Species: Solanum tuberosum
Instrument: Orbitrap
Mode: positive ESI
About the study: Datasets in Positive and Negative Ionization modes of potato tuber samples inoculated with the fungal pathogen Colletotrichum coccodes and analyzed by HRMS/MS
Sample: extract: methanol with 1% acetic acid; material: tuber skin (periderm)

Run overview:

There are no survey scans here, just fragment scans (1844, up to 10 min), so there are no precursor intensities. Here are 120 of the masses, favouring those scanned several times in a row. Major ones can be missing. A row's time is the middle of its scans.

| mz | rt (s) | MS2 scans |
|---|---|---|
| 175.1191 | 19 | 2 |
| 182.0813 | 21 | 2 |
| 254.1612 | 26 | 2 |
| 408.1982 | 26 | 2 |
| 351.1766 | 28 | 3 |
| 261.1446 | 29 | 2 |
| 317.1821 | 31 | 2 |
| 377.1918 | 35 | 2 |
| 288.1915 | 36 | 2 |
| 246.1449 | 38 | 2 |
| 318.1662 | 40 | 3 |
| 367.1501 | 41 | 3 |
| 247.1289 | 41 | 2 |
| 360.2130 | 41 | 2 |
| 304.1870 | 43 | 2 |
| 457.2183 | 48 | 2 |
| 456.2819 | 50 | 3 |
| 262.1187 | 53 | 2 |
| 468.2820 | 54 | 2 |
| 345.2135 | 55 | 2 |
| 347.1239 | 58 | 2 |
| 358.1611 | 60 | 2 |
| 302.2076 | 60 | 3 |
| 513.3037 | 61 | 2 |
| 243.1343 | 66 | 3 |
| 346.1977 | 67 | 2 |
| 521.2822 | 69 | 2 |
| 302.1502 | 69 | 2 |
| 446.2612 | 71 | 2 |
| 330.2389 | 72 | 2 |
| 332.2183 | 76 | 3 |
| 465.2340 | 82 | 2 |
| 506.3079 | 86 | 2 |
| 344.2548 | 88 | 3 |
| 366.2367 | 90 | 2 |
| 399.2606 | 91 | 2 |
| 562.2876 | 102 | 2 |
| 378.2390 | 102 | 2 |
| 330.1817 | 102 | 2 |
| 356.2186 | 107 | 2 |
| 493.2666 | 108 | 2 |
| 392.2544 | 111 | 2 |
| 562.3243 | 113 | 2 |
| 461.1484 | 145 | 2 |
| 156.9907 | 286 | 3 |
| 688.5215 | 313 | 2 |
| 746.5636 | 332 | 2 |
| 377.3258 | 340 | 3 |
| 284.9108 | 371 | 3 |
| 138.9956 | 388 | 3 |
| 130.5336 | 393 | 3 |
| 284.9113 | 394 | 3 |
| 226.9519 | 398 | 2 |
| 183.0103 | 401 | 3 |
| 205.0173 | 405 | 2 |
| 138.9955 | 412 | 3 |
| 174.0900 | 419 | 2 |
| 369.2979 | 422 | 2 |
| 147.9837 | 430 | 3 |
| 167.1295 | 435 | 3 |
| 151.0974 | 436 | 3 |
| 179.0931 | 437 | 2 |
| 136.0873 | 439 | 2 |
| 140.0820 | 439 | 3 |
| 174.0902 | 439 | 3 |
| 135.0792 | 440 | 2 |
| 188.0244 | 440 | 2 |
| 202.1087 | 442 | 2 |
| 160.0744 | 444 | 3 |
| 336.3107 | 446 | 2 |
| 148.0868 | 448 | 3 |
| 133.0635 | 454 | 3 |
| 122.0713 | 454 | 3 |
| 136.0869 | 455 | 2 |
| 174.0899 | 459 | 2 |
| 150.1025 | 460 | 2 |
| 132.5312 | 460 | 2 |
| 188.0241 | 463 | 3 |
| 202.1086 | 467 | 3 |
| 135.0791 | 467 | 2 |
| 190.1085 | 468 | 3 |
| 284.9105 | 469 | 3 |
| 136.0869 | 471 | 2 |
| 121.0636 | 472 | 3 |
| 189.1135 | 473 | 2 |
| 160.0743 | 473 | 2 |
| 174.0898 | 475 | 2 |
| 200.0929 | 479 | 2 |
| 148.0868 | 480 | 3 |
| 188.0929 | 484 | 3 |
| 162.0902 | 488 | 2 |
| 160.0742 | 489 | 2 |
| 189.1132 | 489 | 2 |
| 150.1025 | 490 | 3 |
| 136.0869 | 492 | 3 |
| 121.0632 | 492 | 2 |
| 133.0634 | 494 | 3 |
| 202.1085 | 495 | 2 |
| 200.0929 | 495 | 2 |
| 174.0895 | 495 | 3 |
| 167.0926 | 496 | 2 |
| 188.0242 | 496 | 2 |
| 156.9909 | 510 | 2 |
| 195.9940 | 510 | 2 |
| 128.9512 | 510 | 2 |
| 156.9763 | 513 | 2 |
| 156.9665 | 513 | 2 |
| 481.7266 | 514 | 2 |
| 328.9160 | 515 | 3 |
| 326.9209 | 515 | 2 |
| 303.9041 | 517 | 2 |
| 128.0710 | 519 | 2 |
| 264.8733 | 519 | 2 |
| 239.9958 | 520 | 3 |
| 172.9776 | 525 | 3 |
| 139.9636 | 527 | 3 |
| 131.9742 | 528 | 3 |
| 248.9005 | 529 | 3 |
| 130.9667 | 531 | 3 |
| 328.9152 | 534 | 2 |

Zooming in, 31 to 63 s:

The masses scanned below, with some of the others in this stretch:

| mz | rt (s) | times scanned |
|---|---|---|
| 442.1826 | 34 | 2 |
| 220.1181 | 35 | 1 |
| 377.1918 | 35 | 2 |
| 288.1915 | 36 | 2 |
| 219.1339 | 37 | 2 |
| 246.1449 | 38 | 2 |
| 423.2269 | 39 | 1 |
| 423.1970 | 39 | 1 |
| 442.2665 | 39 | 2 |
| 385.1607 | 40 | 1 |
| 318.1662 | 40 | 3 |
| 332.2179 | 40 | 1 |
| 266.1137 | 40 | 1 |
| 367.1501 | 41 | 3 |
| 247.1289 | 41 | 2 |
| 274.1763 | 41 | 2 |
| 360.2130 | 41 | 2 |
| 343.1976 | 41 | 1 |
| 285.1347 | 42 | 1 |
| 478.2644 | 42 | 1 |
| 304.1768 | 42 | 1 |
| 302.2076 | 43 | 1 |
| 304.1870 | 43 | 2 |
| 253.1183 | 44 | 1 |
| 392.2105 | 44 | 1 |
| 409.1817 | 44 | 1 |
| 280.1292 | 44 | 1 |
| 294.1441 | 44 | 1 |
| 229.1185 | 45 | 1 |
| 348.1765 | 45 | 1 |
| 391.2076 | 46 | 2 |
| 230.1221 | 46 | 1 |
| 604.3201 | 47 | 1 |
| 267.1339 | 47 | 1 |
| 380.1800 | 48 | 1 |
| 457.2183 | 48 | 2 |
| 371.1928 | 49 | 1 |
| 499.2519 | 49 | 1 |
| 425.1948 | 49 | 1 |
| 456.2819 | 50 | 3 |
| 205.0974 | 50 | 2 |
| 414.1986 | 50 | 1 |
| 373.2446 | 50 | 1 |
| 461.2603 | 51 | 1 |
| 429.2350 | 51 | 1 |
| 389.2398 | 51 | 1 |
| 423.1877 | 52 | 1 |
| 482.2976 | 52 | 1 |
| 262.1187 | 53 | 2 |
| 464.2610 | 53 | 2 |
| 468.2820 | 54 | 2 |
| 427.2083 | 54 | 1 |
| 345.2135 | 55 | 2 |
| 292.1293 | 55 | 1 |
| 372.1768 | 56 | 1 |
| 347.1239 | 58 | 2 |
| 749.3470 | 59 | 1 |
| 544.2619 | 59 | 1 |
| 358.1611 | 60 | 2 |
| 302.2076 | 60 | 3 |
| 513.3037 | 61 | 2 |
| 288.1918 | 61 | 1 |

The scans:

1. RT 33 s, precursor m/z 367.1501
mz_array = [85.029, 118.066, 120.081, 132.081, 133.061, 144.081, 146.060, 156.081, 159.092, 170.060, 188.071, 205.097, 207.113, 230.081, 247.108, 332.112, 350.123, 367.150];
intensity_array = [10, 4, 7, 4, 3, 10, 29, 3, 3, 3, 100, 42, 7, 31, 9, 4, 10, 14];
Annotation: Ion C17H23N2O7+, likely [M+H]+ of C17H22N2O7; structure open.
Ranked candidates for C17H22N2O7 [M+H]+: Tryptophan 2-C-mannoside, NC(Cc1c(C2OC(CO)C(O)C(O)C2O)[nH]c2ccccc12)C(=O)O: 29%; 1-beta-D-Glucopyranosyl-L-tryptophan, NC(Cc1cn(C2OC(CO)C(O)C(O)C2O)c2ccccc12)C(=O)O: 9%; NC(Cc1c[nH]c2ccccc12)C(=O)OC1C(O)OC(CO)C(O)C1O: 4%; none of these: 58%
Annotated peaks: 85.029 = C4H5O2+; 118.066 = C8H8N+; 120.081 = C8H10N+; 132.081 = C9H10N+; 144.081 = C10H10N+; 146.060 = C9H8NO+; 188.071 = C11H10NO2+; 205.097 = C11H13N2O2+; 207.113 = C11H15N2O2+; 230.081 = C13H12NO3+; 247.108 = C13H15N2O3+; 350.123 = C17H20NO7+ (loss of NH3); 367.150 = C17H23N2O7+ (precursor)

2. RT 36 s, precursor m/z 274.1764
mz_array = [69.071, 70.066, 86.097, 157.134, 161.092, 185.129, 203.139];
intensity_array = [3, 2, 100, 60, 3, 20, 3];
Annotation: Ion C12H24N3O4+, likely [M+H]+ of C12H23N3O4; structure open.
Ranked candidates for C12H23N3O4 [M+H]+: Ile-Ala-Ala, CCC(C)C(N)C(=O)NC(C)C(=O)NC(C)C(=O)O: 13%; Leu-Ala-Ala, CC(C)CC(N)C(=O)NC(C)C(=O)NC(C)C(=O)O: 7%; Ala-Ile-Ala, CCC(C)C(NC(=O)C(C)N)C(=O)NC(C)C(=O)O: 5%; Ala-Leu-Ala, CC(C)CC(NC(=O)C(C)N)C(=O)NC(C)C(=O)O: 3%; none of these: 72%
Annotated peaks: 86.097 = C5H12N+; 157.134 = C8H17N2O+; 185.129 = C9H17N2O2+ (loss of C3H7NO2)

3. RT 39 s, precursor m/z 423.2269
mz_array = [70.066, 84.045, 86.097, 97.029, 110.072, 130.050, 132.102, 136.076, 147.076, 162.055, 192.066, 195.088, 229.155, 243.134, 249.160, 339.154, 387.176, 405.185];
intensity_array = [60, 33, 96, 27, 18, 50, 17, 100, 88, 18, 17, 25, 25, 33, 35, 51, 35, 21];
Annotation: Best ion formula, uncertain: C17H33N4O8+. What was isolated is the M+2 isotope of that ion.

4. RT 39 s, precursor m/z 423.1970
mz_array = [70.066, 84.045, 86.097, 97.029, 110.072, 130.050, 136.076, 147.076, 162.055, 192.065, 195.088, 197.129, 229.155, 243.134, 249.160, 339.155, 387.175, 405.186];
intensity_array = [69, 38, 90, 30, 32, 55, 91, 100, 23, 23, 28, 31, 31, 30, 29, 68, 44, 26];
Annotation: Ion C17H31N2O10+, likely [M+H]+ of C17H30N2O10; structure open. A better scan would help confirm this.
Annotated peaks: 70.066 = C4H8N+; 84.045 = C4H6NO+; 86.097 = C5H12N+; 97.029 = C5H5O2+; 130.050 = C5H8NO3+; 136.076 = C8H10NO+; 147.076 = C5H11N2O3+; 162.055 = C9H8NO2+; 192.065 = C10H10NO3+; 197.129 = C10H17N2O2+; 229.155 = C11H21N2O3+; 243.134 = C11H19N2O4+; 249.160 = C14H21N2O2+; 339.155 = C16H23N2O6+; 387.175 = C17H27N2O8+ (loss of 2 H2O); 405.186 = C17H29N2O9+ (loss of H2O)

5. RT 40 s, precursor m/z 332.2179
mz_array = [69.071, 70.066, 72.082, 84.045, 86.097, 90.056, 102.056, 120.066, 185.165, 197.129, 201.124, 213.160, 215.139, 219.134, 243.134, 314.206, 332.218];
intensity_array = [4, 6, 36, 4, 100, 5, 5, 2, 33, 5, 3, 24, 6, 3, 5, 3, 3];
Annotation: [M+H]+ of C15H29N3O5; a weak lead is Leu-Val-Thr, CC(C)CC(N)C(=O)NC(C(=O)NC(C(=O)O)C(C)O)C(C)C or something close to it.
Ranked candidates for C15H29N3O5 [M+H]+: Leu-Val-Thr, CC(C)CC(N)C(=O)NC(C(=O)NC(C(=O)O)C(C)O)C(C)C: 9%; Val-Leu-Thr, CC(C)CC(NC(=O)C(N)C(C)C)C(=O)NC(C(=O)O)C(C)O: 5%; Ile-Val-Thr, CCC(C)C(N)C(=O)NC(C(=O)NC(C(=O)O)C(C)O)C(C)C: 4%; none of these: 82%
Annotated peaks: 70.066 = C4H8N+; 72.082 = C4H10N+; 84.045 = C4H6NO+; 86.097 = C5H12N+; 90.056 = C3H8NO2+; 102.056 = C4H8NO2+; 185.165 = C10H21N2O+; 197.129 = C10H17N2O2+; 213.160 = C11H21N2O2+; 215.139 = C10H19N2O3+; 243.134 = C11H19N2O4+ (loss of C4H11NO); 332.218 = C15H30N3O5+ (precursor)

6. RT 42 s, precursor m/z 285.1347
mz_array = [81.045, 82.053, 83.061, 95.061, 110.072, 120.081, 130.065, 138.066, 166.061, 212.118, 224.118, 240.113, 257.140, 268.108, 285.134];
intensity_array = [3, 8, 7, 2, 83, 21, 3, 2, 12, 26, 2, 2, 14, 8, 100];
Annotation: [M+H]+ of C15H16N4O2; probably CYCLO(-HIS-PHE), O=C1NC(Cc2cnc[nH]2)C(=O)NC1Cc1ccccc1 or a near isomer. Likely class: Carboxylic acids and derivatives.
Annotated peaks: 83.061 = C4H7N2+; 110.072 = C5H8N3+; 120.081 = C8H10N+; 166.061 = C7H8N3O2+; 212.118 = C13H14N3+ (loss of C2H3NO2); 257.140 = C14H17N4O+ (loss of CO); 268.108 = C15H14N3O2+ (loss of NH3); 285.134 = C15H17N4O2+ (precursor)

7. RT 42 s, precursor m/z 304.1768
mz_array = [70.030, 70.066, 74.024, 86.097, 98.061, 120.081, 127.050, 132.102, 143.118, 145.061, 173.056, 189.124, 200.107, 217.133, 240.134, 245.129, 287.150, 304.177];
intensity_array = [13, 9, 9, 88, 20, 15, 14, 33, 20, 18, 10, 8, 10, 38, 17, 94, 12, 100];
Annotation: [M+H]+ of C15H21N5O2; probably N=C(N)NCCCC1NC(=O)C(Cc2ccccc2)NC1=O or a near isomer.
Annotated peaks: 70.030 = C3H4NO+; 70.066 = C4H8N+; 74.024 = C2H4NO2+; 86.097 = C5H12N+; 98.061 = C5H8NO+; 120.081 = C8H10N+; 127.050 = C5H7N2O2+; 132.102 = C6H14NO2+; 143.118 = C7H15N2O+; 200.107 = C13H14NO+; 217.133 = C13H17N2O+ (loss of C2H5N3O); 245.129 = C14H17N2O2+ (loss of CH5N3); 287.150 = C15H19N4O2+ (loss of NH3); 304.177 = C15H22N5O2+ (precursor)

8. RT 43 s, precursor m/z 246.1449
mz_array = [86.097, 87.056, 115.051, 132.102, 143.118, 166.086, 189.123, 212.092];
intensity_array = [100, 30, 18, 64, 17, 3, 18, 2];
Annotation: [M+H]+ of C10H19N3O4; a weak lead is Gly-Gly-Leu, CC(C)CC(NC(=O)CNC(=O)CN)C(=O)O or something close to it. Likely class: Carboxylic acids and derivatives.
Annotated peaks: 86.097 = C5H12N+; 87.056 = C3H7N2O+; 115.051 = C4H7N2O2+; 132.102 = C6H14NO2+; 143.118 = C7H15N2O+; 189.123 = C8H17N2O3+ (loss of C2H3NO)

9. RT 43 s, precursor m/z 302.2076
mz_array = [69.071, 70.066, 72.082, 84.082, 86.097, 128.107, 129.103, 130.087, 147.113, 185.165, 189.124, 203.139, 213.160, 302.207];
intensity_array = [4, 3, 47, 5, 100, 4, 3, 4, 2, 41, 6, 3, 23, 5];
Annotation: [M+H]+ of C14H27N3O4; a weak lead is Ile-Val-Ala, CCC(C)C(N)C(=O)NC(C(=O)NC(C)C(=O)O)C(C)C or something close to it.
Ranked candidates for C14H27N3O4 [M+H]+: Ile-Val-Ala, CCC(C)C(N)C(=O)NC(C(=O)NC(C)C(=O)O)C(C)C: 24%; Val-Ile-Ala, CCC(C)C(NC(=O)C(N)C(C)C)C(=O)NC(C)C(=O)O: 4%; Leu-Val-Ala, CC(C)CC(N)C(=O)NC(C(=O)NC(C)C(=O)O)C(C)C: 3%; none of these: 69%
Annotated peaks: 72.082 = C4H10N+; 84.082 = C5H10N+; 86.097 = C5H12N+; 185.165 = C10H21N2O+; 189.124 = C8H17N2O3+; 213.160 = C11H21N2O2+ (loss of C3H7NO2); 302.207 = C14H28N3O4+ (precursor)

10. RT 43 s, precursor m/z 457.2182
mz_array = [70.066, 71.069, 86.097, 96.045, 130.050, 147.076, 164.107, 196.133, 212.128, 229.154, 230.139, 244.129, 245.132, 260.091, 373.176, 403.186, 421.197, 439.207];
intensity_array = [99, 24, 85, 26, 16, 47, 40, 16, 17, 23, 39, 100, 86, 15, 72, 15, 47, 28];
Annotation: Ion C21H33N2O9+, likely [M+H]+ of C21H32N2O9; structure open. A better scan would help confirm this.
Annotated peaks: 70.066 = C4H8N+; 86.097 = C5H12N+; 96.045 = C5H6NO+; 130.050 = C5H8NO3+; 147.076 = C5H11N2O3+; 164.107 = C10H14NO+; 196.133 = C11H18NO2+; 212.128 = C11H18NO3+; 229.154 = C11H21N2O3+; 230.139 = C11H20NO4+; 245.132 = C19H17+; 373.176 = C20H25N2O5+; 403.186 = C21H27N2O6+ (loss of 3 H2O); 421.197 = C21H29N2O7+ (loss of 2 H2O); 439.207 = C21H31N2O8+ (loss of H2O)

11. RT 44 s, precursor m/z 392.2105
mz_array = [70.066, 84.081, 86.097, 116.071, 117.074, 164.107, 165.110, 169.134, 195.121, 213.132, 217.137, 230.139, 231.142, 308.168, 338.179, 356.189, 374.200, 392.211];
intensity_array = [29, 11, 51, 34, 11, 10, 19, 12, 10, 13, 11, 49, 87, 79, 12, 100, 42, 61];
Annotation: Best ion formula, uncertain: C17H31N2O8+. What was isolated is the M+1 isotope of that ion.

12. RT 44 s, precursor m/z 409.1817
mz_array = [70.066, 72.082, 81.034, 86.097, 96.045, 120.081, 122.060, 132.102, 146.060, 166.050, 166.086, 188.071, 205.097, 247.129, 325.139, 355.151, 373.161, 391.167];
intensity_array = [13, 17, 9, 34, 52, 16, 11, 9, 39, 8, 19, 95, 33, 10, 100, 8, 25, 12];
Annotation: Best ion formula, uncertain: C16H29N2O10+.
Ranked candidates for C16H28N2O10 [M+H]+: N-(1-deoxyfructos-1-yl)-isoleucyl-aspartate, CCC(C)C(NCC1(O)OCC(O)C(O)C1O)C(=O)NC(CC(=O)O)C(=O)O: 14%; N-(1-deoxyfructos-1-yl)-valyl-glutamate, CC(C)C(NCC1(O)OCC(O)C(O)C1O)C(=O)NC(CCC(=O)O)C(=O)O: 4%; none of these: 82%
Annotated peaks: 70.066 = C4H8N+; 72.082 = C4H10N+; 81.034 = C5H5O+; 86.097 = C5H12N+; 96.045 = C5H6NO+; 120.081 = C8H10N+; 122.060 = C7H8NO+; 132.102 = C6H14NO2+; 146.060 = C9H8NO+; 166.050 = C8H8NO3+; 166.086 = C9H12NO2+; 188.071 = C11H10NO2+; 205.097 = C11H13N2O2+; 247.129 = C10H19N2O5+; 325.139 = C15H21N2O6+; 355.151 = C16H23N2O7+ (loss of 3 H2O); 373.161 = C16H25N2O8+ (loss of 2 H2O)

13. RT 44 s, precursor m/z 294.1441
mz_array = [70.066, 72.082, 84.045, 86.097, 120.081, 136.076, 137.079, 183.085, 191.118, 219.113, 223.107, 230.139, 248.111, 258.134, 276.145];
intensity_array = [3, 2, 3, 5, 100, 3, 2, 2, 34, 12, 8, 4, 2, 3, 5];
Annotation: [M+H]+ of C14H19N3O4; probably Phe-Ala-Gly, CC(NC(=O)C(N)Cc1ccccc1)C(=O)NCC(=O)O or a near isomer.
Annotated peaks: 86.097 = C5H12N+; 120.081 = C8H10N+; 191.118 = C11H15N2O+; 219.113 = C12H15N2O2+ (loss of C2H5NO2); 223.107 = C11H15N2O3+ (loss of C3H5NO)

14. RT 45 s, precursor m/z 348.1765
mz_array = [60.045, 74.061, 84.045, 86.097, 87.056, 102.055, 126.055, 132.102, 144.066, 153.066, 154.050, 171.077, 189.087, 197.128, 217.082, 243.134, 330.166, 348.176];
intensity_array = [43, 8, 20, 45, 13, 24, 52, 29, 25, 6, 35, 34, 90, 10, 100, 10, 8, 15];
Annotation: Ion C14H26N3O7+, likely [M+H]+ of C14H25N3O7; structure open.
Ranked candidates for C14H25N3O7 [M+H]+: Ser-Glu-Leu, CC(C)CC(NC(=O)C(CCC(=O)O)NC(=O)C(N)CO)C(=O)O: 24%; Ser-Glu-Ile, CCC(C)C(NC(=O)C(CCC(=O)O)NC(=O)C(N)CO)C(=O)O: 7%; none of these: 69%
Annotated peaks: 60.045 = C2H6NO+; 74.061 = C3H8NO+; 84.045 = C4H6NO+; 86.097 = C5H12N+; 87.056 = C3H7N2O+; 102.055 = C4H8NO2+; 126.055 = C6H8NO2+; 132.102 = C6H14NO2+; 144.066 = C6H10NO3+; 153.066 = C7H9N2O2+; 154.050 = C7H8NO3+; 171.077 = C7H11N2O3+; 189.087 = C7H13N2O4+; 197.128 = C10H17N2O2+; 217.082 = C8H13N2O5+; 243.134 = C11H19N2O4+; 330.166 = C14H24N3O6+ (loss of H2O); 348.176 = C14H26N3O7+ (precursor)

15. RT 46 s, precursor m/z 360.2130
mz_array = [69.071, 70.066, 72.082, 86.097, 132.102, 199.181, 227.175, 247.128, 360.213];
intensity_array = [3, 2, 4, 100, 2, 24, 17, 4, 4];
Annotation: Ion C16H30N3O6+, likely [M+H]+ of C16H29N3O6; structure open.
Ranked candidates for C16H29N3O6 [M+H]+: Ile-Ile-Asp, CCC(C)C(N)C(=O)NC(C(=O)NC(CC(=O)O)C(=O)O)C(C)CC: 11%; Ile-Leu-Asp, CCC(C)C(N)C(=O)NC(CC(C)C)C(=O)NC(CC(=O)O)C(=O)O: 9%; Leu-Ile-Asp, CCC(C)C(NC(=O)C(N)CC(C)C)C(=O)NC(CC(=O)O)C(=O)O: 8%; Leu-Leu-Asp, CC(C)CC(N)C(=O)NC(CC(C)C)C(=O)NC(CC(=O)O)C(=O)O: 6%; none of these: 66%
Annotated peaks: 72.082 = C4H10N+; 86.097 = C5H12N+; 199.181 = C11H23N2O+; 227.175 = C12H23N2O2+; 360.213 = C16H30N3O6+ (precursor)

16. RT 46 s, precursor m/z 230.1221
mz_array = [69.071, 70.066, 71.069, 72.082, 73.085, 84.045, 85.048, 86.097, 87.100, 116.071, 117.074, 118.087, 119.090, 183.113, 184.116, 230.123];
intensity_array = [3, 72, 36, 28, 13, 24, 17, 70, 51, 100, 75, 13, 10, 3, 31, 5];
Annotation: Ion C10H17N2O4+, likely [M+H]+ of C10H16N2O4; structure open. What was isolated is the M+1 isotope of that ion.

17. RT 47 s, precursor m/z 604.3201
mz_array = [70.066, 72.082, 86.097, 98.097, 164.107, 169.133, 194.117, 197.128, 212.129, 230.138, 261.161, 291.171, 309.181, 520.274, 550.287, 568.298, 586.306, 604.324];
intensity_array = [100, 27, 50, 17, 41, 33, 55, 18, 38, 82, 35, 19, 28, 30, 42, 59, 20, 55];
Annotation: Losses from the precursor: 2 H2O to 568.298. By mass alone: 98.097 C6H12N+, 86.097 C5H12N+, 70.066 C4H8N+.

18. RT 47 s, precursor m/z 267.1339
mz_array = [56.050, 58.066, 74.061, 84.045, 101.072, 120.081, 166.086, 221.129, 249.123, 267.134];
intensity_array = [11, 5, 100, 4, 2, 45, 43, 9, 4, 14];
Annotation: Neutral formula C13H18N2O4 ([M+H]+); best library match H-Thr-Phe-OH, SMILES CC(O)C(N)C(=O)NC(Cc1ccccc1)C(=O)O.
Annotated peaks: 56.050 = C3H6N+; 58.066 = C3H8N+; 74.061 = C3H8NO+; 84.045 = C4H6NO+; 101.072 = C4H9N2O+; 120.081 = C8H10N+ phenylalanine immonium; 166.086 = C9H12NO2+ (piece *NC(Cc1ccccc1)C(=O)O); 221.129 = C12H17N2O2+ (loss of CH2O2); 249.123 = C13H17N2O3+ (loss of H2O); 267.134 = C13H19N2O4+ (precursor)

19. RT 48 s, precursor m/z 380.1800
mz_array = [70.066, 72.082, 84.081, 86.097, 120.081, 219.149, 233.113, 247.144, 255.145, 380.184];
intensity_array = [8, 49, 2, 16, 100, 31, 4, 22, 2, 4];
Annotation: [M+H]+ of C18H25N3O6; a weak lead is Val-Phe-Asp, CC(C)C(N)C(=O)NC(Cc1ccccc1)C(=O)NC(CC(=O)O)C(=O)O or something close to it. Likely class: Polypeptides.
Annotated peaks: 70.066 = C4H8N+; 72.082 = C4H10N+; 86.097 = C5H12N+; 120.081 = C8H10N+; 219.149 = C13H19N2O+; 247.144 = C14H19N2O2+; 380.184 = C18H26N3O6+ (precursor)

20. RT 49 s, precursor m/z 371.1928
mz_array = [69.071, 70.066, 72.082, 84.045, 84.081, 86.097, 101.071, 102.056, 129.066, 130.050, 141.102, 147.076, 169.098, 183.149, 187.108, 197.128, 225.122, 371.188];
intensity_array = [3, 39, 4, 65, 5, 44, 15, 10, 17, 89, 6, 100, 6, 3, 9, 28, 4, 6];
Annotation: Ion C16H27N4O6+, likely [M+H]+ of C16H26N4O6; structure open. Likely class: Carboxylic acids and derivatives.
Ranked candidates for C16H26N4O6 [M+H]+: CC(C)CC(NC(=O)C1CCC(=O)N1)C(=O)NC(CCC(N)=O)C(=O)O (in silico): 7%; CCC(C)C(NC(=O)C1CCC(=O)N1)C(=O)NC(CCC(N)=O)C(=O)O (in silico): 5%; none of these: 88%
Annotated peaks: 70.066 = C4H8N+; 84.045 = C4H6NO+; 84.081 = C5H10N+; 86.097 = C5H12N+; 101.071 = C4H9N2O+; 102.056 = C4H8NO2+; 129.066 = C5H9N2O2+; 130.050 = C5H8NO3+; 141.102 = C7H13N2O+; 147.076 = C5H11N2O3+; 169.098 = C8H13N2O2+; 187.108 = C8H15N2O3+; 197.128 = C10H17N2O2+

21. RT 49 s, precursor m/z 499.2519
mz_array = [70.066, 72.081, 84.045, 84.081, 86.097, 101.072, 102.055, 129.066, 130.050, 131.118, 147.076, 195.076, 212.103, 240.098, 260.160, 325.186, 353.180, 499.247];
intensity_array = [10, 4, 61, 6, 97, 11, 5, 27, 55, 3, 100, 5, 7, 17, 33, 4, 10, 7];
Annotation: By mass alone: 147.076 C5H11N2O3+, 130.050 C5H8NO3+, 129.066 C5H9N2O2+, 101.072 C4H9N2O+, 86.097 C5H12N+, 84.081 C5H10N+, 84.045 C4H6NO+. Formula candidates: C21H35N6O8+ 0.08.

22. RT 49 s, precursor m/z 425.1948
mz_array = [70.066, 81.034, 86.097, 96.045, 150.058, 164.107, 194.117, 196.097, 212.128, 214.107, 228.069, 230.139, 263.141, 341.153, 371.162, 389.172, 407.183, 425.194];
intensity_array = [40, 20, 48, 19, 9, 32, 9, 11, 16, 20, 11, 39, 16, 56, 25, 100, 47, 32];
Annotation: Best ion formula, uncertain: C19H27N4O7+. What was isolated is the M+2 isotope of that ion.

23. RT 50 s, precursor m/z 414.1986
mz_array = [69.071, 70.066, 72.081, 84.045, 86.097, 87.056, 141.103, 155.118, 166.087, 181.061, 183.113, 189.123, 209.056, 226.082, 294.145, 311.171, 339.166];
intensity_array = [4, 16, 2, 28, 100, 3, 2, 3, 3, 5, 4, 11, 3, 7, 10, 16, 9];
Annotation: Best ion formula, uncertain: C17H28N5O7+.
Annotated peaks: 69.071 = C5H9+; 70.066 = C4H8N+; 84.045 = C4H6NO+; 86.097 = C5H12N+; 181.061 = C8H9N2O3+; 183.113 = C9H15N2O2+; 189.123 = C8H17N2O3+; 226.082 = C9H12N3O4+; 294.145 = C14H20N3O4+; 311.171 = C14H23N4O4+; 339.166 = C15H23N4O5+ (loss of C2H5NO2)

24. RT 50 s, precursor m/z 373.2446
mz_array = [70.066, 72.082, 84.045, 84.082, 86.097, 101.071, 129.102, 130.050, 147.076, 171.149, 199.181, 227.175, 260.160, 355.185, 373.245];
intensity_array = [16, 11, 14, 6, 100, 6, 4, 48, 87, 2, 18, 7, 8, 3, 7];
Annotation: Ion C17H33N4O5+, likely [M+H]+ of C17H32N4O5; structure open.
Ranked candidates for C17H32N4O5 [M+H]+: Leu-Leu-Gln, CC(C)CC(N)C(=O)NC(CC(C)C)C(=O)NC(CCC(N)=O)C(=O)O: 12%; Ile-Ile-Gln, CCC(C)C(N)C(=O)NC(C(=O)NC(CCC(N)=O)C(=O)O)C(C)CC: 9%; Leu-Ile-Gln, CCC(C)C(NC(=O)C(N)CC(C)C)C(=O)NC(CCC(N)=O)C(=O)O: 8%; Ile-Leu-Gln, CCC(C)C(N)C(=O)NC(CC(C)C)C(=O)NC(CCC(N)=O)C(=O)O: 7%; none of these: 64%
Annotated peaks: 70.066 = C4H8N+; 72.082 = C4H10N+; 84.045 = C4H6NO+; 84.082 = C5H10N+; 86.097 = C5H12N+; 101.071 = C4H9N2O+; 130.050 = C5H8NO3+; 147.076 = C5H11N2O3+; 199.181 = C11H23N2O+; 227.175 = C12H23N2O2+; 260.160 = C11H22N3O4+; 373.245 = C17H33N4O5+ (precursor)

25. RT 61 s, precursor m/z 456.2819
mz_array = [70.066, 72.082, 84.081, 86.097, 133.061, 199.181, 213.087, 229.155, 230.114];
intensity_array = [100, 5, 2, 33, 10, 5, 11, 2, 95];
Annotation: The ion is C21H38N5O6+.
Annotated peaks: 70.066 = C4H8N+; 72.082 = C4H10N+; 86.097 = C5H12N+; 133.061 = C4H9N2O3+; 199.181 = C11H23N2O+; 213.087 = C9H13N2O4+; 230.114 = C9H16N3O4+

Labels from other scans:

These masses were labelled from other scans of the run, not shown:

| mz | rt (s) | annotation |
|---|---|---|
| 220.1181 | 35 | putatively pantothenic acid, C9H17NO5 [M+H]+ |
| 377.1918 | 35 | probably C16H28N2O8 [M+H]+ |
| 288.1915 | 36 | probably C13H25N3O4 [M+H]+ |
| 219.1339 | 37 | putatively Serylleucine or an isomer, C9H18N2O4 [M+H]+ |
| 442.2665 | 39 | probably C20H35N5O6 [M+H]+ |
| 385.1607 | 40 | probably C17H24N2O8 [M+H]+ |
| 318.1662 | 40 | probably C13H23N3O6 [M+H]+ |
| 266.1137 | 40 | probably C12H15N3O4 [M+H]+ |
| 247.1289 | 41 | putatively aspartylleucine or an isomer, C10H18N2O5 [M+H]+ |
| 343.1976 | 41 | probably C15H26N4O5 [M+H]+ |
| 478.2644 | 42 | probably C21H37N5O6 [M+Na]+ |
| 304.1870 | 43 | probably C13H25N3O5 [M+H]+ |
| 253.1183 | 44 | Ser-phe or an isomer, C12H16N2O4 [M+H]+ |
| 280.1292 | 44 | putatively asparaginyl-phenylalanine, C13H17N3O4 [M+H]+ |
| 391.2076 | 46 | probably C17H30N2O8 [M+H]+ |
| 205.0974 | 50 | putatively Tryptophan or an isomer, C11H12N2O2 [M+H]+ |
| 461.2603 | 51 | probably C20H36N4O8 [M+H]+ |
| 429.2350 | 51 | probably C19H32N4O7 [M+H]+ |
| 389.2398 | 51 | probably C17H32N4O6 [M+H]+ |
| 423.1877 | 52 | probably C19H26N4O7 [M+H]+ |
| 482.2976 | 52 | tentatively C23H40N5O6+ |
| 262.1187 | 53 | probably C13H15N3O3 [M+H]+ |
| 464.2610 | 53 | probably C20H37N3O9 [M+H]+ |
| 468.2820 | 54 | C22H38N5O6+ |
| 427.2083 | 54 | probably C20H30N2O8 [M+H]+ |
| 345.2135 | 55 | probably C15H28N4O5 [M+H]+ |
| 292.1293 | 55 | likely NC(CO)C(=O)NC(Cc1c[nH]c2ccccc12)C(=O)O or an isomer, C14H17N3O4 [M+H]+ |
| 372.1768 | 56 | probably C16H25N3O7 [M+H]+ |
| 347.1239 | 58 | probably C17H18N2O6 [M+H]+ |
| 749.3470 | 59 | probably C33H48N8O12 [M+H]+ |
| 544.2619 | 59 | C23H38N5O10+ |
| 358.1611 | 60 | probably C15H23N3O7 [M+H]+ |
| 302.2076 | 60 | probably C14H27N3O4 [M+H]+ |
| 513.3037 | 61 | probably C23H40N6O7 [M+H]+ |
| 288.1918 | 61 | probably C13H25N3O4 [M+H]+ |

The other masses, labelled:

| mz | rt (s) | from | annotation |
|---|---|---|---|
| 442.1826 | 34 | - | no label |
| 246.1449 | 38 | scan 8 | tentatively Gly-Gly-Leu or an isomer, C10H19N3O4 [M+H]+ |
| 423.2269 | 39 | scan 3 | perhaps an isotope peak of C17H33N4O8+ |
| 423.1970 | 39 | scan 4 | probably C17H30N2O10 [M+H]+ |
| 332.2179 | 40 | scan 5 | tentatively Leu-Val-Thr or an isomer, C15H29N3O5 [M+H]+ |
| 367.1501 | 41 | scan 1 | probably C17H22N2O7 [M+H]+ |
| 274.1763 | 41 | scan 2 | probably C12H23N3O4 [M+H]+ |
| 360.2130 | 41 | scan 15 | probably C16H29N3O6 [M+H]+ |
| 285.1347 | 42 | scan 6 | likely CYCLO(-HIS-PHE) or an isomer, C15H16N4O2 [M+H]+ |
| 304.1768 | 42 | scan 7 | likely N=C(N)NCCCC1NC(=O)C(Cc2ccccc2)NC1=O or an isomer, C15H21N5O2 [M+H]+ |
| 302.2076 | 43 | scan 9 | tentatively Ile-Val-Ala or an isomer, C14H27N3O4 [M+H]+ |
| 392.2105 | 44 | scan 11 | perhaps an isotope peak of C17H31N2O8+ |
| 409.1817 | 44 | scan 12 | tentatively C16H29N2O10+ |
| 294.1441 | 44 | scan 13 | likely Phe-Ala-Gly or an isomer, C14H19N3O4 [M+H]+ |
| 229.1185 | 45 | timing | probably [M+H-H2O]+ of the molecule that gives 247.1289 (putatively aspartylleucine or an isomer) |
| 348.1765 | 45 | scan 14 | probably C14H25N3O7 [M+H]+ |
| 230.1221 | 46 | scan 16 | perhaps an isotope peak of C10H17N2O4+ |
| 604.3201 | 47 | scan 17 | no label |
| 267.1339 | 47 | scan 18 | putatively H-Thr-Phe-OH, C13H18N2O4 [M+H]+ |
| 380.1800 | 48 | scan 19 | tentatively Val-Phe-Asp or an isomer, C18H25N3O6 [M+H]+ |
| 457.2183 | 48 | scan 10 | probably C21H32N2O9 [M+H]+ |
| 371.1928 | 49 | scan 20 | probably C16H26N4O6 [M+H]+ |
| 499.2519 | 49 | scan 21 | no label |
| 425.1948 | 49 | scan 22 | perhaps an isotope peak of C19H27N4O7+ |
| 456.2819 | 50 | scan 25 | C21H38N5O6+ |
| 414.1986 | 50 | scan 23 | tentatively C17H28N5O7+ |
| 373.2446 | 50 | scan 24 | probably C17H32N4O5 [M+H]+ |

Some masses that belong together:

- At 41 s, 2 masses probably come from one molecule, putatively aspartylleucine or an isomer (C10H18N2O5): 247.1289 [M+H]+ and 229.1185 [M+H-H2O]+.